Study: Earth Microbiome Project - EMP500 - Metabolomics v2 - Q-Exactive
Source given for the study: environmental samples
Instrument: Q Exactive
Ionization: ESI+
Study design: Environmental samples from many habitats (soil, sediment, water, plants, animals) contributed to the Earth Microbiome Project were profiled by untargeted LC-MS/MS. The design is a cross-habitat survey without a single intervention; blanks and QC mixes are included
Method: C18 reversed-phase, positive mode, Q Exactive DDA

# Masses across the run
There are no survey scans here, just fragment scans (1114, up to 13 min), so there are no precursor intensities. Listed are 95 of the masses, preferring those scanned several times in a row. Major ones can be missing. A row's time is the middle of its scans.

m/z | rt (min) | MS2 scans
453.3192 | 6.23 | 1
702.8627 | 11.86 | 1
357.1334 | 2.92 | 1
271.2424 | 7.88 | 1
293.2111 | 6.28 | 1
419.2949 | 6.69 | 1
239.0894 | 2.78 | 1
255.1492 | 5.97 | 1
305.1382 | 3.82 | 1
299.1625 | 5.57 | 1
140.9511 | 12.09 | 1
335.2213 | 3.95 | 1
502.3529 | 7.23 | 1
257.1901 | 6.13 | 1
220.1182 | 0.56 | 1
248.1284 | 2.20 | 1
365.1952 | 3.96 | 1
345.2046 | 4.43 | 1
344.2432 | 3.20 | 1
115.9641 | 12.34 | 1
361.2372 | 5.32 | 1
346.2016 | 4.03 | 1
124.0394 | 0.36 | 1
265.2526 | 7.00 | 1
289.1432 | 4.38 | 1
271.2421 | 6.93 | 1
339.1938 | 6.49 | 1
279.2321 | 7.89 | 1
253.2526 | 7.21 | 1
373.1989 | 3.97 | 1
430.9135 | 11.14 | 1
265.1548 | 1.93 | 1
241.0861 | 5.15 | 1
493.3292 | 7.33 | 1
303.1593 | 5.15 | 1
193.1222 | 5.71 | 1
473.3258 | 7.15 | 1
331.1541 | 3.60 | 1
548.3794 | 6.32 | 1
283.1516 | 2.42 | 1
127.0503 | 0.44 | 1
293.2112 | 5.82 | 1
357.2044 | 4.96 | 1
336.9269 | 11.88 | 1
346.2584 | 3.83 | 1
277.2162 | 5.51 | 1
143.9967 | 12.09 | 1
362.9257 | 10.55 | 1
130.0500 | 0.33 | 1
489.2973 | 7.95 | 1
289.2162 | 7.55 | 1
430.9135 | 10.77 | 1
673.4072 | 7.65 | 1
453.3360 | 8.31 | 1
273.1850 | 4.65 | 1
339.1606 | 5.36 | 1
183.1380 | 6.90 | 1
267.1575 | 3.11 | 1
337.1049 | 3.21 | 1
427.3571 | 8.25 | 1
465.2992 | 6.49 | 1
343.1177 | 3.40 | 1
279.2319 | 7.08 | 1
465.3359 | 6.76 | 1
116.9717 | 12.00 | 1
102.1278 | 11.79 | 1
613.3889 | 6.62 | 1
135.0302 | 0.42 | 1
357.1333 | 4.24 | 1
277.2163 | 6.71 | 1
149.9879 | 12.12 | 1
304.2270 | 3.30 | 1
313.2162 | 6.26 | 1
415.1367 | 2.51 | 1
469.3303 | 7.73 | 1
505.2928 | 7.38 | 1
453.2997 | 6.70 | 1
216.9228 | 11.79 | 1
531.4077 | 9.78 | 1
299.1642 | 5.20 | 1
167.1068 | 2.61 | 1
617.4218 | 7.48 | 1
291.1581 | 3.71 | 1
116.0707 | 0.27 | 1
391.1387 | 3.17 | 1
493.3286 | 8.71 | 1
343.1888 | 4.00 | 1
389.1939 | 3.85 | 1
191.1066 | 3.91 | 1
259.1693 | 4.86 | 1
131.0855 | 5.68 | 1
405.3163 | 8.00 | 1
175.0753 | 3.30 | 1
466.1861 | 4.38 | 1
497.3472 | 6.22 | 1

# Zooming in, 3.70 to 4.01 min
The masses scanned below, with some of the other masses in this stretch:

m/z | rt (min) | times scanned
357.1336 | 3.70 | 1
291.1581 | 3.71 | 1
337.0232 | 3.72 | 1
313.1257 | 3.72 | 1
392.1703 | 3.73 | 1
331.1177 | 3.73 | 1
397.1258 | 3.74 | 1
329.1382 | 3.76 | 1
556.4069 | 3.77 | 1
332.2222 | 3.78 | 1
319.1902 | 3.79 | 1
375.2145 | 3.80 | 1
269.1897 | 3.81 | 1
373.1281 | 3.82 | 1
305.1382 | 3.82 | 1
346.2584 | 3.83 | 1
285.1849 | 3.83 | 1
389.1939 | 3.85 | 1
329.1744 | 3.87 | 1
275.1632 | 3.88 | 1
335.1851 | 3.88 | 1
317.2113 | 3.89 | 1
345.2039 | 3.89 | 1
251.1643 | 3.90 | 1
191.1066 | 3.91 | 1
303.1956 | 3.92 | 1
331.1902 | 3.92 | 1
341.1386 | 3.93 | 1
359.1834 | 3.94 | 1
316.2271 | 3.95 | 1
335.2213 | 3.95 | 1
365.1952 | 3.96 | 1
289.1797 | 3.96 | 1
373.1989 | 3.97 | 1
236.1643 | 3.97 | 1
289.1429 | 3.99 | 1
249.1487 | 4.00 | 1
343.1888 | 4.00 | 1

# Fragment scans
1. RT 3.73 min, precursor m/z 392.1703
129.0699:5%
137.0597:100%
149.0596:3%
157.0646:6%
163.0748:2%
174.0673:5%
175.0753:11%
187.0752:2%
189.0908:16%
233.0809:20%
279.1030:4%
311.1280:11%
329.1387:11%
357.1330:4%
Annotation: Fragments: 233.0809 C13H13O4+, 137.0597 C8H9O2+. Nortrachelogenin, C20H22O7, [M+NH4]+, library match (level 2). SMILES COc1cc(CC2COC(=O)C2(O)Cc2ccc(O)c(OC)c2)ccc1O

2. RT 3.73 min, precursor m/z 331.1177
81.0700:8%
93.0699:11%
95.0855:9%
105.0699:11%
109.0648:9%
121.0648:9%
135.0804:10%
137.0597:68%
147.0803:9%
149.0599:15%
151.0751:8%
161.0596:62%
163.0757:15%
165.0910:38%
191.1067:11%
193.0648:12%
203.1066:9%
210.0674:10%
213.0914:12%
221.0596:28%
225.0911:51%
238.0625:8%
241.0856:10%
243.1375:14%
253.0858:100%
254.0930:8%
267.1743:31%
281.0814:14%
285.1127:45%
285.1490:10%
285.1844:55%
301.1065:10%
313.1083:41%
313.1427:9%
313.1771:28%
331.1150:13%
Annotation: Likely formula C18H18O6 ([M+H]+, ion C18H19O6+). Confidence 0.93.
Possible structures for C18H18O6 [M+H]+ (probability):
Ficusal, COc1cc(C2Oc3c(OC)cc(C=O)cc3C2CO)ccc1O, p=34%
COc1cc(O)cc(C2Oc3c(OC)cc(C=O)cc3C2CO)c1, p=5%
3,4-bis(4-hydroxy-3-methoxyphenyl)oxolan-2-one, COc1cc(C2COC(=O)C2c2ccc(O)c(OC)c2)ccc1O, p=5%
none of these, p=56%

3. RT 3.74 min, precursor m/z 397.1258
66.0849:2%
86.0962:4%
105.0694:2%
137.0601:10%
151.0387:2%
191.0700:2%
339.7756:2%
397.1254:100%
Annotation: Comes out with scan 1, and together they fit one molecule, C20H22O7, as [M+NH4]+ there and [M+Na]+ here. Going by this scan only: By mass alone: 151.0387 C8H7O3+, 137.0601 C8H9O2+, 105.0694 C8H9+, 86.0962 C5H12N+. Possible markers: 86.0962 (leucine or isoleucine immonium). Formula: undetermined. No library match.

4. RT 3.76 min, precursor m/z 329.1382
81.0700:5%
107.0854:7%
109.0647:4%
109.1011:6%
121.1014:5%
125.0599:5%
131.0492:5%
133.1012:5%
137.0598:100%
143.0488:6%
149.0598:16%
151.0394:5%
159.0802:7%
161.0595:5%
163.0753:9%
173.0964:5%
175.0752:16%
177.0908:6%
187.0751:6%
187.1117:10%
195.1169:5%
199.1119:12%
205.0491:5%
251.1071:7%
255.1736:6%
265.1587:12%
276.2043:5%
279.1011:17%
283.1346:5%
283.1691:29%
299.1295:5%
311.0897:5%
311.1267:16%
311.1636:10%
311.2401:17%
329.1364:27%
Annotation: The ion is C19H21O5+. Confidence 0.99.

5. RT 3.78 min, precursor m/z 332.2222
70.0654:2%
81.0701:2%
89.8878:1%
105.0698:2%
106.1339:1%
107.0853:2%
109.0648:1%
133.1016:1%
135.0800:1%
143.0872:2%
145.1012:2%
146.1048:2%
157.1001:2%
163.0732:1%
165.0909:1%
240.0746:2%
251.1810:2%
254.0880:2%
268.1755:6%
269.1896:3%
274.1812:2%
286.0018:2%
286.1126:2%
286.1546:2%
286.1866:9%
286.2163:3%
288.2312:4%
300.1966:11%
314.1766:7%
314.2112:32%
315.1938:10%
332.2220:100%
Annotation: The ion is C20H30NO3+. Confidence 0.99.

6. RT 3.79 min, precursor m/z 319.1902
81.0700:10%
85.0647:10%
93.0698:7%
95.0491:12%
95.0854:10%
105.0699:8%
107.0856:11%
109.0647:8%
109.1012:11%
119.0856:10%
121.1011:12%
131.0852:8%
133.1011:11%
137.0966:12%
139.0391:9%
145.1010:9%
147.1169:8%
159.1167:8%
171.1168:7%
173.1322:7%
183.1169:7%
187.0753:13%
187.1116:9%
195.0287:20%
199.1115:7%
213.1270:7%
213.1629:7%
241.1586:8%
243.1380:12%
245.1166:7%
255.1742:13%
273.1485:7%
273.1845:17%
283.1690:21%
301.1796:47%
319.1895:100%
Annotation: Assigned ions: 301.1796 C19H25O3+, 283.1690 C19H23O2+, 273.1845 C18H25O2+, 255.1742 C18H23O+, 187.0753 C12H11O2+, 95.0491 C6H7O+. The ion is C19H27O4+. Confidence 1.00.

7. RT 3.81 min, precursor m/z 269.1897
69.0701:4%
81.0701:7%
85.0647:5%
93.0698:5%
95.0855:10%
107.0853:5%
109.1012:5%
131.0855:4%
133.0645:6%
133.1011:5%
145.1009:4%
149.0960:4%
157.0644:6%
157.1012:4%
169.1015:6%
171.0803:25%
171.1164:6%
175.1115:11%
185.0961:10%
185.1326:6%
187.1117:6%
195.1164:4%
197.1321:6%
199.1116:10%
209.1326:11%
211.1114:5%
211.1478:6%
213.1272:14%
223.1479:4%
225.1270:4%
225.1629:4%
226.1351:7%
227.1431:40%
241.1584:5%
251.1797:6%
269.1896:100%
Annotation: The ion is C19H25O+. Confidence 0.99.

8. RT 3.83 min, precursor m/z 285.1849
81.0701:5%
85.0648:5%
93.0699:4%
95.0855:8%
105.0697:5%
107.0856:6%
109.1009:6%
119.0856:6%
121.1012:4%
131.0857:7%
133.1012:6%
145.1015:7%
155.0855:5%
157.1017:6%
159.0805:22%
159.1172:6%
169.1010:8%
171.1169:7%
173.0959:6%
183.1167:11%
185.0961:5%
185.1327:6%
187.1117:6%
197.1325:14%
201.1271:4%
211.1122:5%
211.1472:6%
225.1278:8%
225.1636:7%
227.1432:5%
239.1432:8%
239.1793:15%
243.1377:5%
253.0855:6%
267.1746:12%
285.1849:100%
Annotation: Fragment formulas: 239.1793 C18H23+, 159.0805 C11H11O+. The ion is C19H25O2+. Confidence 1.00.

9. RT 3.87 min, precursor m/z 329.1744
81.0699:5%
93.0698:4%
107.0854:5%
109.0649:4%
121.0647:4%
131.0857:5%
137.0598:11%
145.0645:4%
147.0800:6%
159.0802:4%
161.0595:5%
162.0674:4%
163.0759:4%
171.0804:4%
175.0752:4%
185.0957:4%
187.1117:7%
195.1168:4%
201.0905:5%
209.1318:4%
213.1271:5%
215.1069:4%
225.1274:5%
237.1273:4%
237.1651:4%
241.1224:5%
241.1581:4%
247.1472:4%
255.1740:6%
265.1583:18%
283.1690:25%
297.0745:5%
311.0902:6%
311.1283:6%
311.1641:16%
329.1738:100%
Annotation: The ion is C20H25O4+. Confidence 1.00.

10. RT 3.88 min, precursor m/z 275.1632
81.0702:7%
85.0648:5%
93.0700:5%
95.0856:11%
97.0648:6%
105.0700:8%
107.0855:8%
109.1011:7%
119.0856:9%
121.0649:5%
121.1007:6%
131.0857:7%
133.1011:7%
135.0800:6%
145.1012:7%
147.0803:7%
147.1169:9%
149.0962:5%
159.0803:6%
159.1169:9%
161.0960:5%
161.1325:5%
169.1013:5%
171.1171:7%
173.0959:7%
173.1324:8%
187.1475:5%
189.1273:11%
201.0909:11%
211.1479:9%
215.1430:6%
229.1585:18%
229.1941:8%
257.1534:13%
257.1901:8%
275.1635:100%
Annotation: Assigned ions: 257.1534 C17H21O2+, 229.1585 C16H21O+. Likely formula C17H22O3 ([M+H]+, ion C17H23O3+). Confidence 0.79.
Possible structures for C17H22O3 [M+H]+ (probability):
Podocarpic acid, CC1(C(=O)O)CCCC2(C)c3cc(O)ccc3CCC12, p=40%
CC12CCCC3(OC1=O)C2CC=C1CC(=O)CCC13C, p=4%
none of these, p=56%

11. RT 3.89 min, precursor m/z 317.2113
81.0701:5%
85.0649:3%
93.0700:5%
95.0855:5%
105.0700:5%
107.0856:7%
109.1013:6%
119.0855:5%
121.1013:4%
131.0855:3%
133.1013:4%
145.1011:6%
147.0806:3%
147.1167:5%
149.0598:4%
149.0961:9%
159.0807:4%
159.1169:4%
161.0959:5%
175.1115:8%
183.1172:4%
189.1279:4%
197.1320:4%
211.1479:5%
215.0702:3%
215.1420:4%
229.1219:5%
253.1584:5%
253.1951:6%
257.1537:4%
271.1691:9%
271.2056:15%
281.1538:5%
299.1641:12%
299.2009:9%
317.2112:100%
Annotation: The ion is C20H29O3+. Confidence 1.00.
Possible structures (probability):
C=C1C(=O)C23CCC4C(C)(C(=O)O)CCCC4(C)C2CCC1C3 as [M+H]+, p=7%
C=CC1(C)C=C2C(=O)CC3C(C)(C(=O)O)CCCC3(C)C2CC1 as [M+H]+, p=4%
CC(C)c1ccc2c(c1)C(O)CC1C(C)(C(=O)O)CCCC21C as [M+H]+, p=4%
CC(C)C1(O)C=C2C(=O)CC3C(C)(C(=O)O)CCCC3(C)C2CC1 as [M+H-H2O]+, p=4%
CC(C)C1=CCC2C(=CCC3C(C)(C(=O)O)CCCC23C)C1=O as [M+H]+, p=4%
none of these, p=77%

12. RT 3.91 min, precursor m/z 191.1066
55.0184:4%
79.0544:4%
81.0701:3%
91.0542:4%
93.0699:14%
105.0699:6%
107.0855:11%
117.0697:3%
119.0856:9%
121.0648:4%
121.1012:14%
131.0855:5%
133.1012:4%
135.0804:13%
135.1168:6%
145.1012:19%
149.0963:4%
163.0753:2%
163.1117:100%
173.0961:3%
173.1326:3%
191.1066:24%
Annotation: The ion is C12H15O2+. Confidence 1.00.

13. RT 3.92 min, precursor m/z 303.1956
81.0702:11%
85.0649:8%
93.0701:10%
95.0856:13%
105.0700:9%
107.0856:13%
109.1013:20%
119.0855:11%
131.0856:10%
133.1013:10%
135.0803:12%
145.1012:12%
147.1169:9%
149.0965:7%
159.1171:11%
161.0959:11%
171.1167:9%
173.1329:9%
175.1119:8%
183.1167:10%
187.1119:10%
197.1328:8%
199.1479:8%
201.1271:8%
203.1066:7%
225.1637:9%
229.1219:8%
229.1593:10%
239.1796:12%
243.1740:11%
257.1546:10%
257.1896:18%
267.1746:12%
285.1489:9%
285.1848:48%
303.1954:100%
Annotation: The ion is C19H27O3+. Confidence 1.00.

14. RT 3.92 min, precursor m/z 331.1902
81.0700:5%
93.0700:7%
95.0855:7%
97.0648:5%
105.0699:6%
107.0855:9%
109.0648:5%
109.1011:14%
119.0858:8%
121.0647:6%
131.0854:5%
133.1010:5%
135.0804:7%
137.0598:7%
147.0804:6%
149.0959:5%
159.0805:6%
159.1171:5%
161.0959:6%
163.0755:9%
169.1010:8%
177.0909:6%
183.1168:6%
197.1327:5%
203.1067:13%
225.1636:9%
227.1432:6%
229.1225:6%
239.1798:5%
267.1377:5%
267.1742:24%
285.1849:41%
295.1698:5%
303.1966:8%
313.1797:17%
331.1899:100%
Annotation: Assigned ions: 313.1797 C20H25O3+, 285.1849 C19H25O2+, 267.1742 C19H23O+. The ion is C20H27O4+. Confidence 1.00.

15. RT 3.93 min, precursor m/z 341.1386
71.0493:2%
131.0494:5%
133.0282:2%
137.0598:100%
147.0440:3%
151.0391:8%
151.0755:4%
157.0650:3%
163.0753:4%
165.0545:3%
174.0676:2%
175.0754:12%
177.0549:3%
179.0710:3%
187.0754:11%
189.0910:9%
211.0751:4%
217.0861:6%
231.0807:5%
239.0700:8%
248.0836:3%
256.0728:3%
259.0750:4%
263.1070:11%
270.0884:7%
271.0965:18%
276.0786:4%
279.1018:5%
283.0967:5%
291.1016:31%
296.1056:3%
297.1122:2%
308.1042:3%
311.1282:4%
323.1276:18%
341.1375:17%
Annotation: The ion is C20H21O5+. Confidence 1.00.

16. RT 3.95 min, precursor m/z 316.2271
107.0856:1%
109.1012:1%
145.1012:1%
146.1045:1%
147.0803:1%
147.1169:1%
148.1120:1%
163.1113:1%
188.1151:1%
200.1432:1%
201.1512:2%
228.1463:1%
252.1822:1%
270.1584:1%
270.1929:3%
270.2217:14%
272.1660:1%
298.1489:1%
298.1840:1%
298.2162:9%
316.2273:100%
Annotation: Likely formula C20H29NO2 ([M+H]+, ion C20H30NO2+). Confidence 0.75.
Possible structures for C20H29NO2 [M+H]+ (probability):
CC12CCC3C(CCC4Cc5oncc5CC43C)C1CCC2O, p=19%
CC1=CCC2C(CC#N)(CCC3C(C)(C(=O)O)CCCC23C)C1, p=6%
CC12CCC3C(CC=C4CC(=N)CC(C=O)C43C)C1CC(O)C2, p=6%
none of these, p=69%

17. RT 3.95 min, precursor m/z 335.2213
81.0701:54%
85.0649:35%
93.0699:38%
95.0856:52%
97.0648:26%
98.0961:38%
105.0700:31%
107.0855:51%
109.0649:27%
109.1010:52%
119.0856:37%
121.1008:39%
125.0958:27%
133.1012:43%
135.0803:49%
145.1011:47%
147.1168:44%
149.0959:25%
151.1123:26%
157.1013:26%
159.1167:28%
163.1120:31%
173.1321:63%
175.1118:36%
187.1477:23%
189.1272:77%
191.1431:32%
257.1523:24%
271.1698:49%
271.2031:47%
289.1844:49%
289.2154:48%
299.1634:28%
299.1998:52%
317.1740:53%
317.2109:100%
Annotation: Fragment formulas: 317.2109 C20H29O3+, 189.1272 C13H17O+, 81.0701 C6H9+. The ion is C20H31O4+. Confidence 0.99.
Possible structures for C20H30O4 [M+H]+ (probability):
9,13-Epidioxy-8(14)-abieten-18-oic acid, CC(C)C12C=C3CCC4C(C)(C(=O)O)CCCC4(C)C3(CC1)OO2, p=6%
Agathic acid, C=C1CCC2C(C)(C(=O)O)CCCC2(C)C1CCC(C)=CC(=O)O, p=5%
CC(C)C1=CC23CCC4C(C)(C(=O)O)CCCC4(C)C2CC1OO3, p=5%
none of these, p=84%

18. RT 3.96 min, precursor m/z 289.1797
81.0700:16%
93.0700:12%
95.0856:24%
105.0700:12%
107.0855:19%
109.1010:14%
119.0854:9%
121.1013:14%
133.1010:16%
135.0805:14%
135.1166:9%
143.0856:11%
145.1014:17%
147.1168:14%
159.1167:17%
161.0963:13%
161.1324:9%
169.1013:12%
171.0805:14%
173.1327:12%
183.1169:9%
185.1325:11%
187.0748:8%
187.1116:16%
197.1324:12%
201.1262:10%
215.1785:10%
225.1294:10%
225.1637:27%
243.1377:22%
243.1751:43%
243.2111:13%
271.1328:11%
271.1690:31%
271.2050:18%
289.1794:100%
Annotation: The ion is C18H25O3+. Confidence 0.99.

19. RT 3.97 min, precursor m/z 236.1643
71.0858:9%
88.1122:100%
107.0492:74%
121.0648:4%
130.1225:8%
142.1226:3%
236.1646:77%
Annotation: Likely formula C14H21NO2 ([M+H]+, ion C14H22NO2+). Confidence 1.00. Likely class: Phenols.
Possible structures for C14H21NO2 [M+H]+ (probability):
CCC(C)CNC(=O)CCc1ccc(O)cc1 (in silico), p=7%
CCCCCNC(=O)CCc1ccc(O)cc1 (in silico), p=6%
CC(C)CCNC(=O)CCc1ccc(O)cc1 (in silico), p=4%
none of these, p=83%

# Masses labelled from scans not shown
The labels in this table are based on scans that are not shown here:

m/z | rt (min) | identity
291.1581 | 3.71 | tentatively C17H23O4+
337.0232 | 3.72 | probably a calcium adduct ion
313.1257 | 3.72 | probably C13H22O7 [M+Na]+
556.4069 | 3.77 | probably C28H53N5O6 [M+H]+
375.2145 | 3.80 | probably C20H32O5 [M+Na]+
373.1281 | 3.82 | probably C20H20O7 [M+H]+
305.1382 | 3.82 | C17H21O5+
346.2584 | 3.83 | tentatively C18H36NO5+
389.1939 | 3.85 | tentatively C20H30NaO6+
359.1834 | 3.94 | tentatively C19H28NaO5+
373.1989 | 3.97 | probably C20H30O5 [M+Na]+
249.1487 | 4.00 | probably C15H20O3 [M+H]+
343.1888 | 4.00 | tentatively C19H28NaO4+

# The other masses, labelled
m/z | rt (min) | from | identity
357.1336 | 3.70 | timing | probably [M+H-H2O]+ of the molecule that gives 392.1703 (putatively Nortrachelogenin)
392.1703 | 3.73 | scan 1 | putatively Nortrachelogenin, C20H22O7 [M+NH4]+
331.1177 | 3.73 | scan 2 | probably C18H18O6 [M+H]+
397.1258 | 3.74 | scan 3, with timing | probably [M+Na]+ of the molecule that gives 392.1703 (putatively Nortrachelogenin)
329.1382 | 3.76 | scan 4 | C19H21O5+
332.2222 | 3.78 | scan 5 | C20H30NO3+
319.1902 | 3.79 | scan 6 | C19H27O4+
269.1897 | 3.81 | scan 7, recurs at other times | C19H25O+ (perhaps background, or a peak's tail)
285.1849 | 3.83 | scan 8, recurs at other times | C19H25O2+ (perhaps background, or a peak's tail)
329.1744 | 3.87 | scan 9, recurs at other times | C20H25O4+ (perhaps background, or a peak's tail)
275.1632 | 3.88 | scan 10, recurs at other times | probably C17H22O3 [M+H]+ (perhaps background, or a peak's tail)
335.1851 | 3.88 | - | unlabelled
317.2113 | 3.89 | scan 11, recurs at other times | C20H29O3+ (perhaps background, or a peak's tail)
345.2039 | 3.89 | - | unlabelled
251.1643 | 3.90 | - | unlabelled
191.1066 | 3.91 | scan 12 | C12H15O2+
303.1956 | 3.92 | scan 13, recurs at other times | C19H27O3+ (perhaps background, or a peak's tail)
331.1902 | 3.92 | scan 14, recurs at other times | C20H27O4+ (perhaps background, or a peak's tail)
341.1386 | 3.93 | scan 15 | C20H21O5+
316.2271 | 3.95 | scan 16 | probably C20H29NO2 [M+H]+
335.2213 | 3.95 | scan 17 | C20H31O4+
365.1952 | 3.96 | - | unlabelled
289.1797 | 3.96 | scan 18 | C18H25O3+
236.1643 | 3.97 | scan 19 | probably C14H21NO2 [M+H]+
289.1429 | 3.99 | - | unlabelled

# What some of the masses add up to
- At 3.73 min, 3 masses probably come from one molecule, putatively Nortrachelogenin (C20H22O7): 392.1703 [M+NH4]+, 397.1258 [M+Na]+ and 357.1336 [M+H-H2O]+.